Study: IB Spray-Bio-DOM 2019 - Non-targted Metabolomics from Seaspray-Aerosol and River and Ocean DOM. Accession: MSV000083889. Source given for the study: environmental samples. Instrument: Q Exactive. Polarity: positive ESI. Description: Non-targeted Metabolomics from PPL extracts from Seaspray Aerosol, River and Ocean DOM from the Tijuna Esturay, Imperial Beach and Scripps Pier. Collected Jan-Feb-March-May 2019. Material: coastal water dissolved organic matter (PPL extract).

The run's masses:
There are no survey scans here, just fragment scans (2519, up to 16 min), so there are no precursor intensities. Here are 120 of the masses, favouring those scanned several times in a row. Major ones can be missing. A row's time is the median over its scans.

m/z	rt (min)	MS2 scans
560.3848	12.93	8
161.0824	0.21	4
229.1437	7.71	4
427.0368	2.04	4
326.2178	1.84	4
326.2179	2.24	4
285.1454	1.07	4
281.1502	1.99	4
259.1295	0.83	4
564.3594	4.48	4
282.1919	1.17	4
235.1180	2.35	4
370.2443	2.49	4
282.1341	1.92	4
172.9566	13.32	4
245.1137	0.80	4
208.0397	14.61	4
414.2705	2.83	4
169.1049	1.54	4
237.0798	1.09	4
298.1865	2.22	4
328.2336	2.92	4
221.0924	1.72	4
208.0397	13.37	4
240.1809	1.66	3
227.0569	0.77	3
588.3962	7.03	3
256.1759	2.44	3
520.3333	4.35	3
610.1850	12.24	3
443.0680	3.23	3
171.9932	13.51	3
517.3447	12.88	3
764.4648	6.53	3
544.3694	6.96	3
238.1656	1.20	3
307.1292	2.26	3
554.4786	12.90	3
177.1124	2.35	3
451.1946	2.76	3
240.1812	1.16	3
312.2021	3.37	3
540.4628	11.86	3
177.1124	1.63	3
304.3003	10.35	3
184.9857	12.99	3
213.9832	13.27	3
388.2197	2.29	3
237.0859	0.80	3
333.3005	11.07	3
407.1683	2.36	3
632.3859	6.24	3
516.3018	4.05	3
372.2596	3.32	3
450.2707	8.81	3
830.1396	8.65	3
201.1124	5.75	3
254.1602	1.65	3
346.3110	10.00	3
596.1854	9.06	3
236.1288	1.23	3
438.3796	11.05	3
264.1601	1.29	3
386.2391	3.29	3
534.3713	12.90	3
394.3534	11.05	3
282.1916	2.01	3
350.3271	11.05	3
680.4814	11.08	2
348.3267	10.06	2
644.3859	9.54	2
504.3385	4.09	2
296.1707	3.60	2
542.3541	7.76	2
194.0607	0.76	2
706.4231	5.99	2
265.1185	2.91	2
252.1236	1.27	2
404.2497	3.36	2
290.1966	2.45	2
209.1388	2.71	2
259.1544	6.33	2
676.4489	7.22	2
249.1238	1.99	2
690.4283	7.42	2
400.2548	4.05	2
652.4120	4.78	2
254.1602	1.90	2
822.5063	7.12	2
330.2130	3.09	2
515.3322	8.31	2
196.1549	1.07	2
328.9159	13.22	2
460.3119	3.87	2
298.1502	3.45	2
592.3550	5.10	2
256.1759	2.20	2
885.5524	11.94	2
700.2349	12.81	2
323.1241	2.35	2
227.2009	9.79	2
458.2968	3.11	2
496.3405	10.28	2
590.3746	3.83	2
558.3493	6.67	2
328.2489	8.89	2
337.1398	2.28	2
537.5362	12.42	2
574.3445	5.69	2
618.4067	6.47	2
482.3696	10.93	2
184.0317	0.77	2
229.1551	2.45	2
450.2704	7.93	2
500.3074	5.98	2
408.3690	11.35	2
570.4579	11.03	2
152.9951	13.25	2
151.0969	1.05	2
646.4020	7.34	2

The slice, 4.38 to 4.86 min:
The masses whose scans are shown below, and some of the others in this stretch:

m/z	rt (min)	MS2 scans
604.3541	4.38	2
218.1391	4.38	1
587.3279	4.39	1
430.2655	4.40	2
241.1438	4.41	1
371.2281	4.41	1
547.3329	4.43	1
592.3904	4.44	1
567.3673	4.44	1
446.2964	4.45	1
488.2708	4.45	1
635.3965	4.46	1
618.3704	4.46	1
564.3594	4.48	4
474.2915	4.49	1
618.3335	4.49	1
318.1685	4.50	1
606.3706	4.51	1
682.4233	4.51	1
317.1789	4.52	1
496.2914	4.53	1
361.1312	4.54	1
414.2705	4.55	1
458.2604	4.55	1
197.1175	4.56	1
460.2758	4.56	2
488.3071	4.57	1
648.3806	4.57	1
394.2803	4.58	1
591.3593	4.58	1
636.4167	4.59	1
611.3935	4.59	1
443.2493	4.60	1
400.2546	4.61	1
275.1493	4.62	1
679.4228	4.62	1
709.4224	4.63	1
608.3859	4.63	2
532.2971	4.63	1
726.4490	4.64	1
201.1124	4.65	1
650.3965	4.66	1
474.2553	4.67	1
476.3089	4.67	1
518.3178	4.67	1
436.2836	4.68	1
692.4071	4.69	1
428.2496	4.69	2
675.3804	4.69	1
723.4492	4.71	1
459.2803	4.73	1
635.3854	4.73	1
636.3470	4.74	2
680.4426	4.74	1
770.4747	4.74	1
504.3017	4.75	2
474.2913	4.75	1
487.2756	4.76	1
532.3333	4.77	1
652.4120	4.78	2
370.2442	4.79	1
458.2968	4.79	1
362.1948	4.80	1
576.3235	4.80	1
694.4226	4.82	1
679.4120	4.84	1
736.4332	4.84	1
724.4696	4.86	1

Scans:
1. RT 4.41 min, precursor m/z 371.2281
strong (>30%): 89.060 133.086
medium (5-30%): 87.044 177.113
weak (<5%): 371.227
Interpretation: [M+H]+ of C16H34O9; best candidate, uncertain: Octaethylene glycol, OCCOCCOCCOCCOCCOCCOCCOCCO. Confidence 0.67. Class: Organooxygen compounds.
Ranked candidates for C16H34O9 [M+H]+:
- Octaethylene glycol, OCCOCCOCCOCCOCCOCCOCCOCCO 0.67
- something else 0.33
Annotated peaks:
- 87.044: C4H7O2+
- 89.060: C4H9O2+
- 371.227: precursor

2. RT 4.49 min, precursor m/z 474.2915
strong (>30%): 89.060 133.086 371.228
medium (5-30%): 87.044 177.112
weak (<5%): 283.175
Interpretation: C20H44NO11+; most likely C20H40O11 as [M+NH4]+. No structure assigned. Confidence 0.88.
Ranked candidates for C20H40O11 [M+NH4]+:
- O=C(O)CCCOCCOCCOCCOCCOCCOCCOCCOCCO (in silico) 0.07
- COC(=O)CCOCCOCCOCCOCCOCCOCCOCCOCCO 0.06
- something else 0.87
Annotated peaks:
- 87.044: C4H7O2+
- 89.060: C4H9O2+
- 283.175: C12H27O7+
- 371.228: C16H35O9+

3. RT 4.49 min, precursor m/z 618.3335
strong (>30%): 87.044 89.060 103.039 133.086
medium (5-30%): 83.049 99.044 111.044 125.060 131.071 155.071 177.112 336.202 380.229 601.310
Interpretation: C26H52NO15+; most likely C26H48O15 as [M+NH4]+. No structure assigned. Confidence 0.92. Class: Furofurans.
Annotated peaks:
- 83.049: C5H7O+
- 87.044: C4H7O2+
- 89.060: C4H9O2+
- 99.044: C5H7O2+
- 103.039: C4H7O3+
- 111.044: C6H7O2+
- 125.060: C7H9O2+
- 131.071: C6H11O3+
- 155.071: C8H11O3+
- 336.202: C15H30NO7+
- 380.229: C17H34NO8+

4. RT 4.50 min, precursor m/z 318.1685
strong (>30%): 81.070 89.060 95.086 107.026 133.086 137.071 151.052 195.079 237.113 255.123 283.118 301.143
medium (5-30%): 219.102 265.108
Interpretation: Composition C12H29ClNO6+; not identified further. Confidence 0.92.
Annotated peaks:
- 81.070: C6H9+
- 89.060: C4H9O2+
- 95.086: C7H11+
- 107.026: C4H8ClO+
- 151.052: C6H12ClO2+

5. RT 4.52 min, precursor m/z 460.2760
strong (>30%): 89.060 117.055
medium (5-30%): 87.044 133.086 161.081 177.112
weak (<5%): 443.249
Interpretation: [M+NH4]+ of C19H38O11, probably COC(=O)COCCOCCOCCOCCOCCOCCOCCOCCO. Confidence 0.74.
Ranked candidates for C19H38O11 [M+NH4]+:
- COC(=O)COCCOCCOCCOCCOCCOCCOCCOCCO 0.74
- O=C(O)CCOCCOCCOCCOCCOCCOCCOCCOCCO 0.05
- something else 0.21
Annotated peaks:
- 87.044: C4H7O2+
- 89.060: C4H9O2+ (*CCOCCO)
- 117.055: C5H9O3+
- 161.081: C7H13O4+
- 443.249: C19H39O11+ (NH3 lost)

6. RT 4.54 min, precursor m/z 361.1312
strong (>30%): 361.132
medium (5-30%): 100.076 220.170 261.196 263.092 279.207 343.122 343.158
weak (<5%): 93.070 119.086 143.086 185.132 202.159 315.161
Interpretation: Losses from the precursor: H2O to 343.122. Low-mass fragments fit 143.086 C11H11+, 119.086 C9H11+, 100.076 C5H10NO+, 93.070 C7H9+.

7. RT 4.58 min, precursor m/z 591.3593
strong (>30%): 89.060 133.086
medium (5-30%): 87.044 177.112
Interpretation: [M+H]+ of HO-PEG13-OH (C26H54O14); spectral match. OCCOCCOCCOCCOCCOCCOCCOCCOCCOCCOCCOCCOCCO.
Annotated peaks:
- 87.044: C4H7O2+
- 89.060: C4H9O2+ (*CCOCCO)

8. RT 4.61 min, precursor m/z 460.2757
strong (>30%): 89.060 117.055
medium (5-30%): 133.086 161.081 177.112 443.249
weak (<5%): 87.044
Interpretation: [M+NH4]+ of C19H38O11, probably COC(=O)COCCOCCOCCOCCOCCOCCOCCOCCO. Confidence 0.74. Class: Carboxylic acids and derivatives.
Ranked candidates for C19H38O11 [M+NH4]+:
- COC(=O)COCCOCCOCCOCCOCCOCCOCCOCCO 0.74
- O=C(O)CCOCCOCCOCCOCCOCCOCCOCCOCCO 0.05
- something else 0.21
Annotated peaks:
- 87.044: C4H7O2+
- 89.060: C4H9O2+ (*CCOCCO)
- 117.055: C5H9O3+
- 161.081: C7H13O4+
- 443.249: C19H39O11+ (NH3 lost)

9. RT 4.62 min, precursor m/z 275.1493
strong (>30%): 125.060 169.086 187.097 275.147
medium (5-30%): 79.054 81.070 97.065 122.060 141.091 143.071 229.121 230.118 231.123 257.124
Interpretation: Tentative formulas, best first: C13H23O6+, score 0.77. Top candidate: [M+H]+ of C13H22O6. If C13H23O6+: fragments: 231.123 C11H19O5+, 187.097 C9H15O4+, 169.086 C9H13O3+, 143.071 C7H11O3+, 141.091 C8H13O2+, 125.060 C7H9O2+, 97.065 C6H9O+, 81.070 C6H9+, 79.054 C6H7+.

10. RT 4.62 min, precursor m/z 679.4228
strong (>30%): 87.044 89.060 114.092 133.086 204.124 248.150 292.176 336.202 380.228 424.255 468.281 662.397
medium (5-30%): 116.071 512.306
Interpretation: Ion formula probably C29H63N2O15+. This ion alone may not settle the call. Confidence 0.52.
Annotated peaks:
- 87.044: C4H7O2+
- 89.060: C4H9O2+
- 114.092: C6H12NO+
- 116.071: C5H10NO2+
- 204.124: C9H18NO4+
- 248.150: C11H22NO5+
- 292.176: C13H26NO6+
- 336.202: C15H30NO7+
- 662.397: C29H60NO15+ (NH3 lost)

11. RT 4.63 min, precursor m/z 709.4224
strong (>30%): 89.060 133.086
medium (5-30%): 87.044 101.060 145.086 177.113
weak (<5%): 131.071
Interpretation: Ion formula probably C31H65O17+. This ion alone may not settle the call. Confidence 0.86.
Annotated peaks:
- 87.044: C4H7O2+
- 89.060: C4H9O2+
- 101.060: C5H9O2+
- 131.071: C6H11O3+
- 145.086: C7H13O3+

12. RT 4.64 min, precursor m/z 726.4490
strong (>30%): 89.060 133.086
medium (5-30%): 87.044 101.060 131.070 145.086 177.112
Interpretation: C31H68NO17+; most likely C31H64O17 as [M+NH4]+. No structure assigned. Confidence 0.81. Class: Glycerolipids.
Ranked candidates for C31H64O17 [M+NH4]+:
- OCCOCCOCCOCCOCCOCCOCCOCC(O)COCCOCCOCCOCCOCCOCCOCCO (in silico) 0.07
- OCCOCCOCCOCCOCCOCCOCCOCCOCC(O)COCCOCCOCCOCCOCCOCCO (in silico) 0.03
- something else 0.90
Annotated peaks:
- 87.044: C4H7O2+
- 89.060: C4H9O2+
- 101.060: C5H9O2+
- 131.070: C6H11O3+
- 145.086: C7H13O3+

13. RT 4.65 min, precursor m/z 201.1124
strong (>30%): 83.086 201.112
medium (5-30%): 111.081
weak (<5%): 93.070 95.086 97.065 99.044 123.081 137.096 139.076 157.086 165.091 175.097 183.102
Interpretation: Composition C10H17O4+; not identified further. May be an in-source fragment. Confidence 1.00.
Annotated peaks:
- 83.086: C6H11+
- 93.070: C7H9+
- 95.086: C7H11+
- 97.065: C6H9O+
- 99.044: C5H7O2+
- 111.081: C7H11O+ (C3H6O3 lost)
- 123.081: C8H11O+ (C2H6O3 lost)
- 137.096: C9H13O+ (CH2O2 + H2O lost)
- 139.076: C8H11O2+ (C2H6O2 lost)
- 157.086: C8H13O3+ (C2H4O lost)
- 165.091: C10H13O2+ (2 H2O lost)
- 175.097: C8H15O4+ (C2H2 lost)
- 183.102: C10H15O3+ (H2O lost)
- 201.112: precursor

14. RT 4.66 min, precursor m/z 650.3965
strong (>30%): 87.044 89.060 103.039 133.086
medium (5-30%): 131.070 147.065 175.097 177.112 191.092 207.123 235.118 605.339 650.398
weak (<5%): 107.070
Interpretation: C28H60NO15+; most likely C28H56O15 as [M+NH4]+. No structure assigned. Confidence 0.98. Class: Carboxylic acids and derivatives.
Ranked candidates for C28H56O15 [M+NH4]+:
- CCOC(=O)COCCOCCOCCOCCOCCOCCOCCOCCOCCOCCOCCOCCO (in silico) 0.06
- COC(=O)CCOCCOCCOCCOCCOCCOCCOCCOCCOCCOCCOCCOCCO 0.04
- something else 0.90
Annotated peaks:
- 87.044: C4H7O2+
- 89.060: C4H9O2+
- 103.039: C4H7O3+
- 107.070: C4H11O3+
- 131.070: C6H11O3+
- 147.065: C6H11O4+
- 175.097: C8H15O4+
- 191.092: C8H15O5+
- 207.123: C9H19O5+
- 235.118: C10H19O6+
- 605.339: C26H53O15+ (C2H7N lost)
- 650.398: precursor

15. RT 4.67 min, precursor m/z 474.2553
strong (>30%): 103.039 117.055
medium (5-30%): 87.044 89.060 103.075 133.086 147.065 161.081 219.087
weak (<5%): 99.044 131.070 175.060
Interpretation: [M+NH4]+ of C19H36O12, probably COC(=O)COCCOCCOCCOCCOCCOCCOCCOCC(=O)O. Confidence 0.72. Class: Carboxylic acids and derivatives.
Ranked candidates for C19H36O12 [M+NH4]+:
- COC(=O)COCCOCCOCCOCCOCCOCCOCCOCC(=O)O 0.72
- something else 0.28
Annotated peaks:
- 87.044: C4H7O2+
- 89.060: C4H9O2+
- 99.044: C5H7O2+
- 103.039: C4H7O3+
- 103.075: C5H11O2+
- 117.055: C5H9O3+ (*CCOCC(=O)OC)
- 131.070: C6H11O3+
- 147.065: C6H11O4+
- 161.081: C7H13O4+ (*CCOCCOCC(=O)OC)
- 175.060: C7H11O5+
- 219.087: C9H15O6+

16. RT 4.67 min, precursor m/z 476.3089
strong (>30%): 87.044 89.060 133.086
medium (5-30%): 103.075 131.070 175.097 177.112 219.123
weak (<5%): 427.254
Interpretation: [M+NH4]+ of C20H42O11, probably decaethylene glycol, OCCOCCOCCOCCOCCOCCOCCOCCOCCOCCO. Confidence 0.71. Class: Organooxygen compounds.
Ranked candidates for C20H42O11 [M+NH4]+:
- decaethylene glycol, OCCOCCOCCOCCOCCOCCOCCOCCOCCOCCO 0.71
- COC(COCCOCCOCCOCCOCCOCCOCCOCCO)OC 0.03
- something else 0.26
Annotated peaks:
- 87.044: C4H7O2+
- 89.060: C4H9O2+ (*CCOCCO)
- 103.075: C5H11O2+
- 131.070: C6H11O3+
- 175.097: C8H15O4+
- 219.123: C10H19O5+
- 427.254: C19H39O10+

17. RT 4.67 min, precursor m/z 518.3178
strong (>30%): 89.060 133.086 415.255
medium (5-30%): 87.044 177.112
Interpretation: C22H48NO12+; most likely C22H44O12 as [M+NH4]+. No structure assigned. Confidence 0.86.
Ranked candidates:
- COC(=O)CCOCCOCCOCCOCCOCCOCCOCCOCCOCCO as [M+NH4]+ 0.23
- NOCCOCCOCCOCCOCCOCCOCCOCCOCCOCCOCCO as [M+H]+ 0.22
- something else 0.55
Annotated peaks:
- 87.044: C4H7O2+
- 89.060: C4H9O2+
- 415.255: C18H39O10+

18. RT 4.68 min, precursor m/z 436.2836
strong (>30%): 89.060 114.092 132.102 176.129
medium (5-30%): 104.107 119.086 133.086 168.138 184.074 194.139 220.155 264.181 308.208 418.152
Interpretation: Low-mass fragments fit 168.138 C10H18NO+, 132.102 C6H14NO2+, 119.086 C9H11+, 114.092 C6H12NO+, 104.107 C5H14NO+, 89.060 C4H9O2+. Tentative formulas, best first: C21H43NO6P+, score 0.33.

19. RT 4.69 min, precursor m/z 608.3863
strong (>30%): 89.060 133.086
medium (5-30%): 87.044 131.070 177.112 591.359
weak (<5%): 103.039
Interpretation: Elutes with scan 7, and together they fit one molecule, C26H54O14, as [M+H]+ there and [M+NH4]+ here. [M+NH4]+ of C26H54O14. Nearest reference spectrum HO-PEG13-OH, OCCOCCOCCOCCOCCOCCOCCOCCOCCOCCOCCOCCOCCO; the fit is partial, so an isomer is as likely.
Annotated peaks:
- 87.044: C4H7O2+
- 89.060: C4H9O2+

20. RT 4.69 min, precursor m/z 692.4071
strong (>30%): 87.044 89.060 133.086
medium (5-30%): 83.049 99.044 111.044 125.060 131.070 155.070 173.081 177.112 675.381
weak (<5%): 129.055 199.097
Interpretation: C30H62NO16+; most likely C30H58O16 as [M+NH4]+. No structure assigned. Confidence 0.98.
Annotated peaks:
- 83.049: C5H7O+
- 87.044: C4H7O2+
- 89.060: C4H9O2+
- 99.044: C5H7O2+
- 111.044: C6H7O2+
- 125.060: C7H9O2+
- 129.055: C6H9O3+
- 131.070: C6H11O3+
- 155.070: C8H11O3+
- 173.081: C8H13O4+
- 199.097: C10H15O4+
- 675.381: C30H59O16+ (NH3 lost)

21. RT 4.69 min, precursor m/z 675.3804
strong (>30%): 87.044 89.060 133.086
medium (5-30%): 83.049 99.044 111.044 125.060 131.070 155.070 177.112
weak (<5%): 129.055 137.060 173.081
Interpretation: Comes out with scan 20, and the two masses fit one molecule, C30H58O16, as [M+NH4]+ there and [M+H]+ here. That would make the ion C30H59O16+.
Annotated peaks:
- 83.049: C5H7O+
- 87.044: C4H7O2+
- 89.060: C4H9O2+
- 99.044: C5H7O2+
- 111.044: C6H7O2+
- 125.060: C7H9O2+
- 129.055: C6H9O3+
- 131.070: C6H11O3+
- 137.060: C8H9O2+
- 155.070: C8H11O3+
- 173.081: C8H13O4+

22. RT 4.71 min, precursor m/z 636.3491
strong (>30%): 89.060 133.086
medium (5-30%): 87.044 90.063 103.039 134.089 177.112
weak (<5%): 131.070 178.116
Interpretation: Low-mass fragments fit 103.039 C4H7O3+, 89.060 C4H9O2+, 87.044 C4H7O2+. Tentative formulas, best first: C32H50N3O10+, score 0.09.

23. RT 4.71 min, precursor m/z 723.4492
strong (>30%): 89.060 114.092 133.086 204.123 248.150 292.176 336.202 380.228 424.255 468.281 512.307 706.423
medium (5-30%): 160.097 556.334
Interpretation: Losses from the precursor: NH3 to 706.423. Low-mass fragments fit 160.097 C7H14NO3+, 114.092 C6H12NO+, 89.060 C4H9O2+.

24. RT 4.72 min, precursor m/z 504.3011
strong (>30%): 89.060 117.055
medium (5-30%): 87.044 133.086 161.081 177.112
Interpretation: [M+NH4]+ of C21H42O12, probably COC(=O)COCCOCCOCCOCCOCCOCCOCCOCCOCCO. Confidence 0.79. Class: Carboxylic acids and derivatives.
Ranked candidates for C21H42O12 [M+NH4]+:
- COC(=O)COCCOCCOCCOCCOCCOCCOCCOCCOCCO 0.79
- something else 0.21
Annotated peaks:
- 87.044: C4H7O2+
- 89.060: C4H9O2+ (*CCOCCO)
- 117.055: C5H9O3+
- 161.081: C7H13O4+

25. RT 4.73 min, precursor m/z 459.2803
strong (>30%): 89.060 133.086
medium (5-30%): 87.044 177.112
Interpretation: [M+H]+ of C20H42O11, probably decaethylene glycol, OCCOCCOCCOCCOCCOCCOCCOCCOCCOCCO. Confidence 0.79. Class: Organooxygen compounds.
Ranked candidates for C20H42O11 [M+H]+:
- decaethylene glycol, OCCOCCOCCOCCOCCOCCOCCOCCOCCOCCO 0.79
- something else 0.21
Annotated peaks:
- 87.044: C4H7O2+
- 89.060: C4H9O2+ (*CCOCCO)

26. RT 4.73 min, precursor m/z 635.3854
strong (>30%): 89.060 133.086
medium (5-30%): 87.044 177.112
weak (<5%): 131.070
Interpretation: [M+H]+ of C28H58O15, probably HO-PEG14-OH, OCCOCCOCCOCCOCCOCCOCCOCCOCCOCCOCCOCCOCCOCCO. Confidence 0.83. Class: Organooxygen compounds.
Ranked candidates for C28H58O15 [M+H]+:
- HO-PEG14-OH, OCCOCCOCCOCCOCCOCCOCCOCCOCCOCCOCCOCCOCCOCCO 0.83
- something else 0.17
Annotated peaks:
- 87.044: C4H7O2+
- 89.060: C4H9O2+ (*CCOCCO)
- 131.070: C6H11O3+

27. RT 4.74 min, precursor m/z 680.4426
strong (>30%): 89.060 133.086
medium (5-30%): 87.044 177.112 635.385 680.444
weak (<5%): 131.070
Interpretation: C30H66NO15+; most likely C30H62O15 as [M+NH4]+. No structure assigned. Confidence 0.87.
Ranked candidates for C30H62O15 [M+NH4]+:
- CCOCCOCCOCCOCCOCCOCCOCCOCCOCCOCCOCCOCCOCCOCCO 0.43
- OCCOCCOCCOCCOCCOCCOCCCCOCCOCCOCCOCCOCCOCCOCCO 0.17
- something else 0.40
Annotated peaks:
- 87.044: C4H7O2+
- 89.060: C4H9O2+
- 131.070: C6H11O3+
- 635.385: C28H59O15+ (C2H7N lost)
- 680.444: precursor

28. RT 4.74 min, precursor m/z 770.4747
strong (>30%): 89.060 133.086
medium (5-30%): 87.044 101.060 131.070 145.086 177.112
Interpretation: C33H72NO18+; most likely C33H68O18 as [M+NH4]+. No structure assigned. Confidence 0.90.
Ranked candidates for C33H68O18 [M+NH4]+:
- OCCOCCOCCOCCOCCOCC(COCCOCCOCCOCCOCCO)OCCOCCOCCOCCOCCO 0.13
- something else 0.87
Annotated peaks:
- 87.044: C4H7O2+
- 89.060: C4H9O2+
- 101.060: C5H9O2+
- 131.070: C6H11O3+
- 145.086: C7H13O3+

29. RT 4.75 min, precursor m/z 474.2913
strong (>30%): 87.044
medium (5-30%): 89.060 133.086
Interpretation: C20H44NO11+; most likely C20H40O11 as [M+NH4]+. No structure assigned. Confidence 1.00. Class: Organooxygen compounds.
Ranked candidates for C20H40O11 [M+NH4]+:
- CC(=O)OCCOCCOCCOCCOCCOCCOCCOCCOCCO (in silico) 0.23
- something else 0.77
Annotated peaks:
- 87.044: C4H7O2+
- 89.060: C4H9O2+

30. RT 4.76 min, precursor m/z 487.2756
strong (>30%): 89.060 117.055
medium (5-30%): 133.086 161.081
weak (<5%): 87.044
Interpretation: Appears at about the same time as scan 24, and the two masses fit one molecule, C21H42O12, as [M+NH4]+ there and [M+H]+ here. [M+H]+ of C21H42O12; best candidate, uncertain: COC(=O)COCCOCCOCCOCCOCCOCCOCCOCCOCCO. Confidence 0.63. Class: Carboxylic acids and derivatives.
Ranked candidates for C21H42O12 [M+H]+:
- COC(=O)COCCOCCOCCOCCOCCOCCOCCOCCOCCO 0.63
- O=C(O)CCOCCOCCOCCOCCOCCOCCOCCOCCOCCO 0.07
- something else 0.30
Annotated peaks:
- 87.044: C4H7O2+
- 89.060: C4H9O2+
- 117.055: C5H9O3+
- 161.081: C7H13O4+

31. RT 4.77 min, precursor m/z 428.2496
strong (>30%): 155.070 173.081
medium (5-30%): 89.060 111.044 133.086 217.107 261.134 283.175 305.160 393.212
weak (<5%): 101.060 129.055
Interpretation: [M+NH4]+ of C18H34O10; a weak lead is O=C(O)CCCCC(=O)OCCOCCOCCOCCOCCOCCO or something close to it. Confidence 0.52.
Ranked candidates for C18H34O10 [M+NH4]+:
- O=C(O)CCCCC(=O)OCCOCCOCCOCCOCCOCCO 0.38
- something else 0.62
Annotated peaks:
- 89.060: C4H9O2+
- 101.060: C5H9O2+
- 111.044: C6H7O2+
- 129.055: C6H9O3+
- 155.070: C8H11O3+
- 173.081: C8H13O4+
- 217.107: C10H17O5+
- 283.175: C12H27O7+
- 393.212: C18H33O9+ (H2O + NH3 lost)

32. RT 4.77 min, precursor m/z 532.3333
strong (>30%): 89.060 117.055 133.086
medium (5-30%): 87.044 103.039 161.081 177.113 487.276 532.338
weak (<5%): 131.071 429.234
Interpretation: C23H50NO12+; most likely C23H46O12 as [M+NH4]+. No structure assigned. Confidence 0.97. Class: Carboxylic acids and derivatives.
Annotated peaks:
- 87.044: C4H7O2+
- 89.060: C4H9O2+
- 103.039: C4H7O3+
- 117.055: C5H9O3+
- 131.071: C6H11O3+
- 161.081: C7H13O4+
- 429.234: C18H37O11+
- 487.276: C21H43O12+ (C2H7N lost)
- 532.338: precursor

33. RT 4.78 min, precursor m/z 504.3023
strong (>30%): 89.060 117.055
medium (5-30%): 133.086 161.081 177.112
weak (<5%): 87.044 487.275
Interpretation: [M+NH4]+ of C21H42O12, probably COC(=O)COCCOCCOCCOCCOCCOCCOCCOCCOCCO. Confidence 0.79. Class: Carboxylic acids and derivatives.
Ranked candidates for C21H42O12 [M+NH4]+:
- COC(=O)COCCOCCOCCOCCOCCOCCOCCOCCOCCO 0.79
- something else 0.21
Annotated peaks:
- 87.044: C4H7O2+
- 89.060: C4H9O2+ (*CCOCCO)
- 117.055: C5H9O3+
- 161.081: C7H13O4+
- 487.275: C21H43O12+ (NH3 lost)

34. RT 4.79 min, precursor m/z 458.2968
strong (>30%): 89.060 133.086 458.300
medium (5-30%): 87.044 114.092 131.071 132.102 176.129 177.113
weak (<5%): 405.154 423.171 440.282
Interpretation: Composition C20H44NO10+; not identified further. Confidence 0.98. Class: Organooxygen compounds.
Annotated peaks:
- 87.044: C4H7O2+
- 89.060: C4H9O2+
- 131.071: C6H11O3+
- 176.129: C8H18NO3+
- 458.300: precursor

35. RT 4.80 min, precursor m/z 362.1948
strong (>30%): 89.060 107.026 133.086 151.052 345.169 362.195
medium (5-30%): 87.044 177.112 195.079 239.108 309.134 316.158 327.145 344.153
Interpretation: [M+NH4]+ of C14H29ClO7; best candidate, uncertain: OCCOCCOCCOCCOCCOCCOCCCl. Confidence 0.60. Class: Organooxygen compounds.
Ranked candidates for C14H29ClO7 [M+NH4]+:
- OCCOCCOCCOCCOCCOCCOCCCl 0.60
- something else 0.40
Annotated peaks:
- 87.044: C4H7O2+
- 89.060: C4H9O2+
- 107.026: C4H8ClO+
- 151.052: C6H12ClO2+
- 195.079: C8H16ClO3+
- 345.169: C14H30ClO7+ (NH3 lost)
- 362.195: precursor

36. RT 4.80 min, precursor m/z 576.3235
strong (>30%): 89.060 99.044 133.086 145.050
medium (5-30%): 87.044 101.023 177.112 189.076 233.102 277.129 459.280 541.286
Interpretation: C24H50NO14+; most likely C24H46O14 as [M+NH4]+. No structure assigned. Confidence 0.99.
Ranked candidates for C24H46O14 [M+NH4]+:
- O=C(O)CCC(=O)OCCOCCOCCOCCOCCOCCOCCOCCOCCOCCO (in silico) 0.16
- something else 0.84
Annotated peaks:
- 87.044: C4H7O2+
- 89.060: C4H9O2+
- 99.044: C5H7O2+
- 101.023: C4H5O3+
- 145.050: C6H9O4+
- 189.076: C8H13O5+
- 233.102: C10H17O6+
- 277.129: C12H21O7+
- 459.280: C20H43O11+
- 541.286: C24H45O13+ (H2O + NH3 lost)

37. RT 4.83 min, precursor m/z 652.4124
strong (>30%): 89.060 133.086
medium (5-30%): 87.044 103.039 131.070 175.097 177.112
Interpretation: Comes out with scan 26, and the two masses fit one molecule, C28H58O15, as [M+H]+ there and [M+NH4]+ here. Formula C28H58O15, ion [M+NH4]+. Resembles HO-PEG14-OH (OCCOCCOCCOCCOCCOCCOCCOCCOCCOCCOCCOCCOCCOCCO) but not peak for peak; possibly an isomer.
Annotated peaks:
- 87.044: C4H7O2+
- 89.060: C4H9O2+
- 131.070: C6H11O3+
- 175.097: C8H15O4+

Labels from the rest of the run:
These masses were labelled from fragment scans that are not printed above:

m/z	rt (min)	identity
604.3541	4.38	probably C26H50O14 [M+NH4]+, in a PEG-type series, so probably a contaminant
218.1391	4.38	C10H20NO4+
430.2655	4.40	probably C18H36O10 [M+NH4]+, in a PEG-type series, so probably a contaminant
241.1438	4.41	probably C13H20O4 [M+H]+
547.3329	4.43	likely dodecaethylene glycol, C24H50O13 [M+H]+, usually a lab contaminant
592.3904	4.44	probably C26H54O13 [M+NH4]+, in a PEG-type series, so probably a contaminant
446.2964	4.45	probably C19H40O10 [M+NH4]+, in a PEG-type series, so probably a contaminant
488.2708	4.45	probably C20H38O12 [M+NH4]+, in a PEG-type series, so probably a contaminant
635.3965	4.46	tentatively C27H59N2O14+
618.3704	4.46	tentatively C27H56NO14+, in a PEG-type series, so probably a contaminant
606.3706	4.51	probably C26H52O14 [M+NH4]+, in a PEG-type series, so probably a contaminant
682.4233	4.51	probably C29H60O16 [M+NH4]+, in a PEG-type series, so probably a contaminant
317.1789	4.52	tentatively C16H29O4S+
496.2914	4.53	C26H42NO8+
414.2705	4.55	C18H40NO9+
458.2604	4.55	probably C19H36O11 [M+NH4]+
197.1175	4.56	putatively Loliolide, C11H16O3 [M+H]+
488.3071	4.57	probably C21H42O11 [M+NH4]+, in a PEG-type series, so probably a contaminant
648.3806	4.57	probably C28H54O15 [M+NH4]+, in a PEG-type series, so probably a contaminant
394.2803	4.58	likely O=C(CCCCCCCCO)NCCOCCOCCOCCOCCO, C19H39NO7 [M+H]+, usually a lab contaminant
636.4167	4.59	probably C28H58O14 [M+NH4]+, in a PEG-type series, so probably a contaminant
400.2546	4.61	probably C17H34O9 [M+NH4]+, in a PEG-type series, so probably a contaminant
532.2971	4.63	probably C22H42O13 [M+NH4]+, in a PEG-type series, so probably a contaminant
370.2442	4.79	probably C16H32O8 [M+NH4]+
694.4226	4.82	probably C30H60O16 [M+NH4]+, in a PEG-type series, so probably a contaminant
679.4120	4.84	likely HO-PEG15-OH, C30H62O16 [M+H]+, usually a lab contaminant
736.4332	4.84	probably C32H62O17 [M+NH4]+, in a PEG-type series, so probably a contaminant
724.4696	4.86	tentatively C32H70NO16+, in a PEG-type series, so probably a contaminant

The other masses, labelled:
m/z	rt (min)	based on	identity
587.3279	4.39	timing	probably [M+H]+ of the molecule that gives 604.3541 (C26H50O14), in a PEG-type series, so probably a contaminant
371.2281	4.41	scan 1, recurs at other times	tentatively Octaethylene glycol, C16H34O9 [M+H]+, usually a lab contaminant (perhaps background, or a peak's tail)
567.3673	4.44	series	likely an ethoxylated polymer, in a series with steps of C2H4O
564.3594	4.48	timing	probably [M+NH4]+ of the molecule that gives 547.3329 (likely dodecaethylene glycol), usually a lab contaminant
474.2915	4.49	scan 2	probably C20H40O11 [M+NH4]+, in a PEG-type series, so probably a contaminant
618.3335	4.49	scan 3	probably C26H48O15 [M+NH4]+
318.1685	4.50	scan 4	C12H29ClNO6+
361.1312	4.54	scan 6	no label
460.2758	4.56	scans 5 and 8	likely COC(=O)COCCOCCOCCOCCOCCOCCOCCOCCO, C19H38O11 [M+NH4]+, usually a lab contaminant
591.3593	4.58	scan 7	putatively HO-PEG13-OH, C26H54O14 [M+H]+, usually a lab contaminant
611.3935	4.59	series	likely an ethoxylated polymer, in a series with steps of C2H4O
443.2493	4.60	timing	probably [M+H]+ of the molecule that gives 460.2758 (likely COC(=O)COCCOCCOCCOCCOCCOCCOCCOCCO), usually a lab contaminant
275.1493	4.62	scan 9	no label
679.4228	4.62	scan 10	tentatively C29H63N2O15+
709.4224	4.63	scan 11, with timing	probably [M+H]+ of the molecule that gives 726.4490 (C31H64O17), in a PEG-type series, so probably a contaminant
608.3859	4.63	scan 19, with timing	probably [M+NH4]+ of the molecule that gives 591.3593 (putatively HO-PEG13-OH), usually a lab contaminant
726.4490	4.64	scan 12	probably C31H64O17 [M+NH4]+, in a PEG-type series, so probably a contaminant
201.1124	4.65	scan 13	C10H17O4+, in a PEG-type series, so probably a contaminant
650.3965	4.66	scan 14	probably C28H56O15 [M+NH4]+, in a PEG-type series, so probably a contaminant
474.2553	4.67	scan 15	likely COC(=O)COCCOCCOCCOCCOCCOCCOCCOCC(=O)O, C19H36O12 [M+NH4]+, usually a lab contaminant
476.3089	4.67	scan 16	likely decaethylene glycol, C20H42O11 [M+NH4]+, usually a lab contaminant
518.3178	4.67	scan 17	probably C22H44O12 [M+NH4]+, in a PEG-type series, so probably a contaminant
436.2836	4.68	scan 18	no label
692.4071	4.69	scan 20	probably C30H58O16 [M+NH4]+, in a PEG-type series, so probably a contaminant
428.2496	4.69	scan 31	tentatively O=C(O)CCCCC(=O)OCCOCCOCCOCCOCCOCCO or an isomer, C18H34O10 [M+NH4]+, usually a lab contaminant
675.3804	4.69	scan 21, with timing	probably [M+H]+ of the molecule that gives 692.4071 (C30H58O16), in a PEG-type series, so probably a contaminant
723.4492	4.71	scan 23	no label
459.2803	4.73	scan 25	likely decaethylene glycol, C20H42O11 [M+H]+, usually a lab contaminant
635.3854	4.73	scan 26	likely HO-PEG14-OH, C28H58O15 [M+H]+, usually a lab contaminant
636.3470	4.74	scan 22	no label
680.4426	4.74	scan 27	probably C30H62O15 [M+NH4]+, in a PEG-type series, so probably a contaminant
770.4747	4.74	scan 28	probably C33H68O18 [M+NH4]+, in a PEG-type series, so probably a contaminant
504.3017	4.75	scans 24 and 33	likely COC(=O)COCCOCCOCCOCCOCCOCCOCCOCCOCCO, C21H42O12 [M+NH4]+, usually a lab contaminant
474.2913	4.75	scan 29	probably C20H40O11 [M+NH4]+, in a PEG-type series, so probably a contaminant
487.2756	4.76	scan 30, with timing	probably [M+H]+ of the molecule that gives 504.3017 (likely COC(=O)COCCOCCOCCOCCOCCOCCOCCOCCOCCO), usually a lab contaminant
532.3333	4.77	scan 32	probably C23H46O12 [M+NH4]+, in a PEG-type series, so probably a contaminant
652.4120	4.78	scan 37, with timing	probably [M+NH4]+ of the molecule that gives 635.3854 (likely HO-PEG14-OH), usually a lab contaminant
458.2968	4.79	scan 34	C20H44NO10+
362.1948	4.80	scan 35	tentatively OCCOCCOCCOCCOCCOCCOCCCl, C14H29ClO7 [M+NH4]+, usually a lab contaminant
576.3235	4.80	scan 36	probably C24H46O14 [M+NH4]+, in a PEG-type series, so probably a contaminant

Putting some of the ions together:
- At 4.38 min, 2 masses probably come from one molecule, C26H50O14, in a PEG-type series, so probably a contaminant: 604.3541 [M+NH4]+ and 587.3279 [M+H]+.
- At 4.43 min, 2 masses probably come from one molecule, likely dodecaethylene glycol (C24H50O13), usually a lab contaminant: 547.3329 [M+H]+ and 564.3594 [M+NH4]+.
- At 4.56 min, 2 masses probably come from one molecule, likely COC(=O)COCCOCCOCCOCCOCCOCCOCCOCCO (C19H38O11), usually a lab contaminant: 460.2758 [M+NH4]+ and 443.2493 [M+H]+.
- At 4.58 min, 2 masses probably come from one molecule, putatively HO-PEG13-OH (C26H54O14), usually a lab contaminant: 591.3593 [M+H]+ and 608.3859 [M+NH4]+.
- At 4.64 min, 2 masses probably come from one molecule, C31H64O17, in a PEG-type series, so probably a contaminant: 726.4490 [M+NH4]+ and 709.4224 [M+H]+.
- At 4.69 min, 2 masses probably come from one molecule, C30H58O16, in a PEG-type series, so probably a contaminant: 692.4071 [M+NH4]+ and 675.3804 [M+H]+.
- At 4.73 min, 2 masses probably come from one molecule, likely HO-PEG14-OH (C28H58O15), usually a lab contaminant: 635.3854 [M+H]+ and 652.4120 [M+NH4]+.
- At 4.75 min, 2 masses probably come from one molecule, likely COC(=O)COCCOCCOCCOCCOCCOCCOCCOCCOCCO (C21H42O12), usually a lab contaminant: 504.3017 [M+NH4]+ and 487.2756 [M+H]+.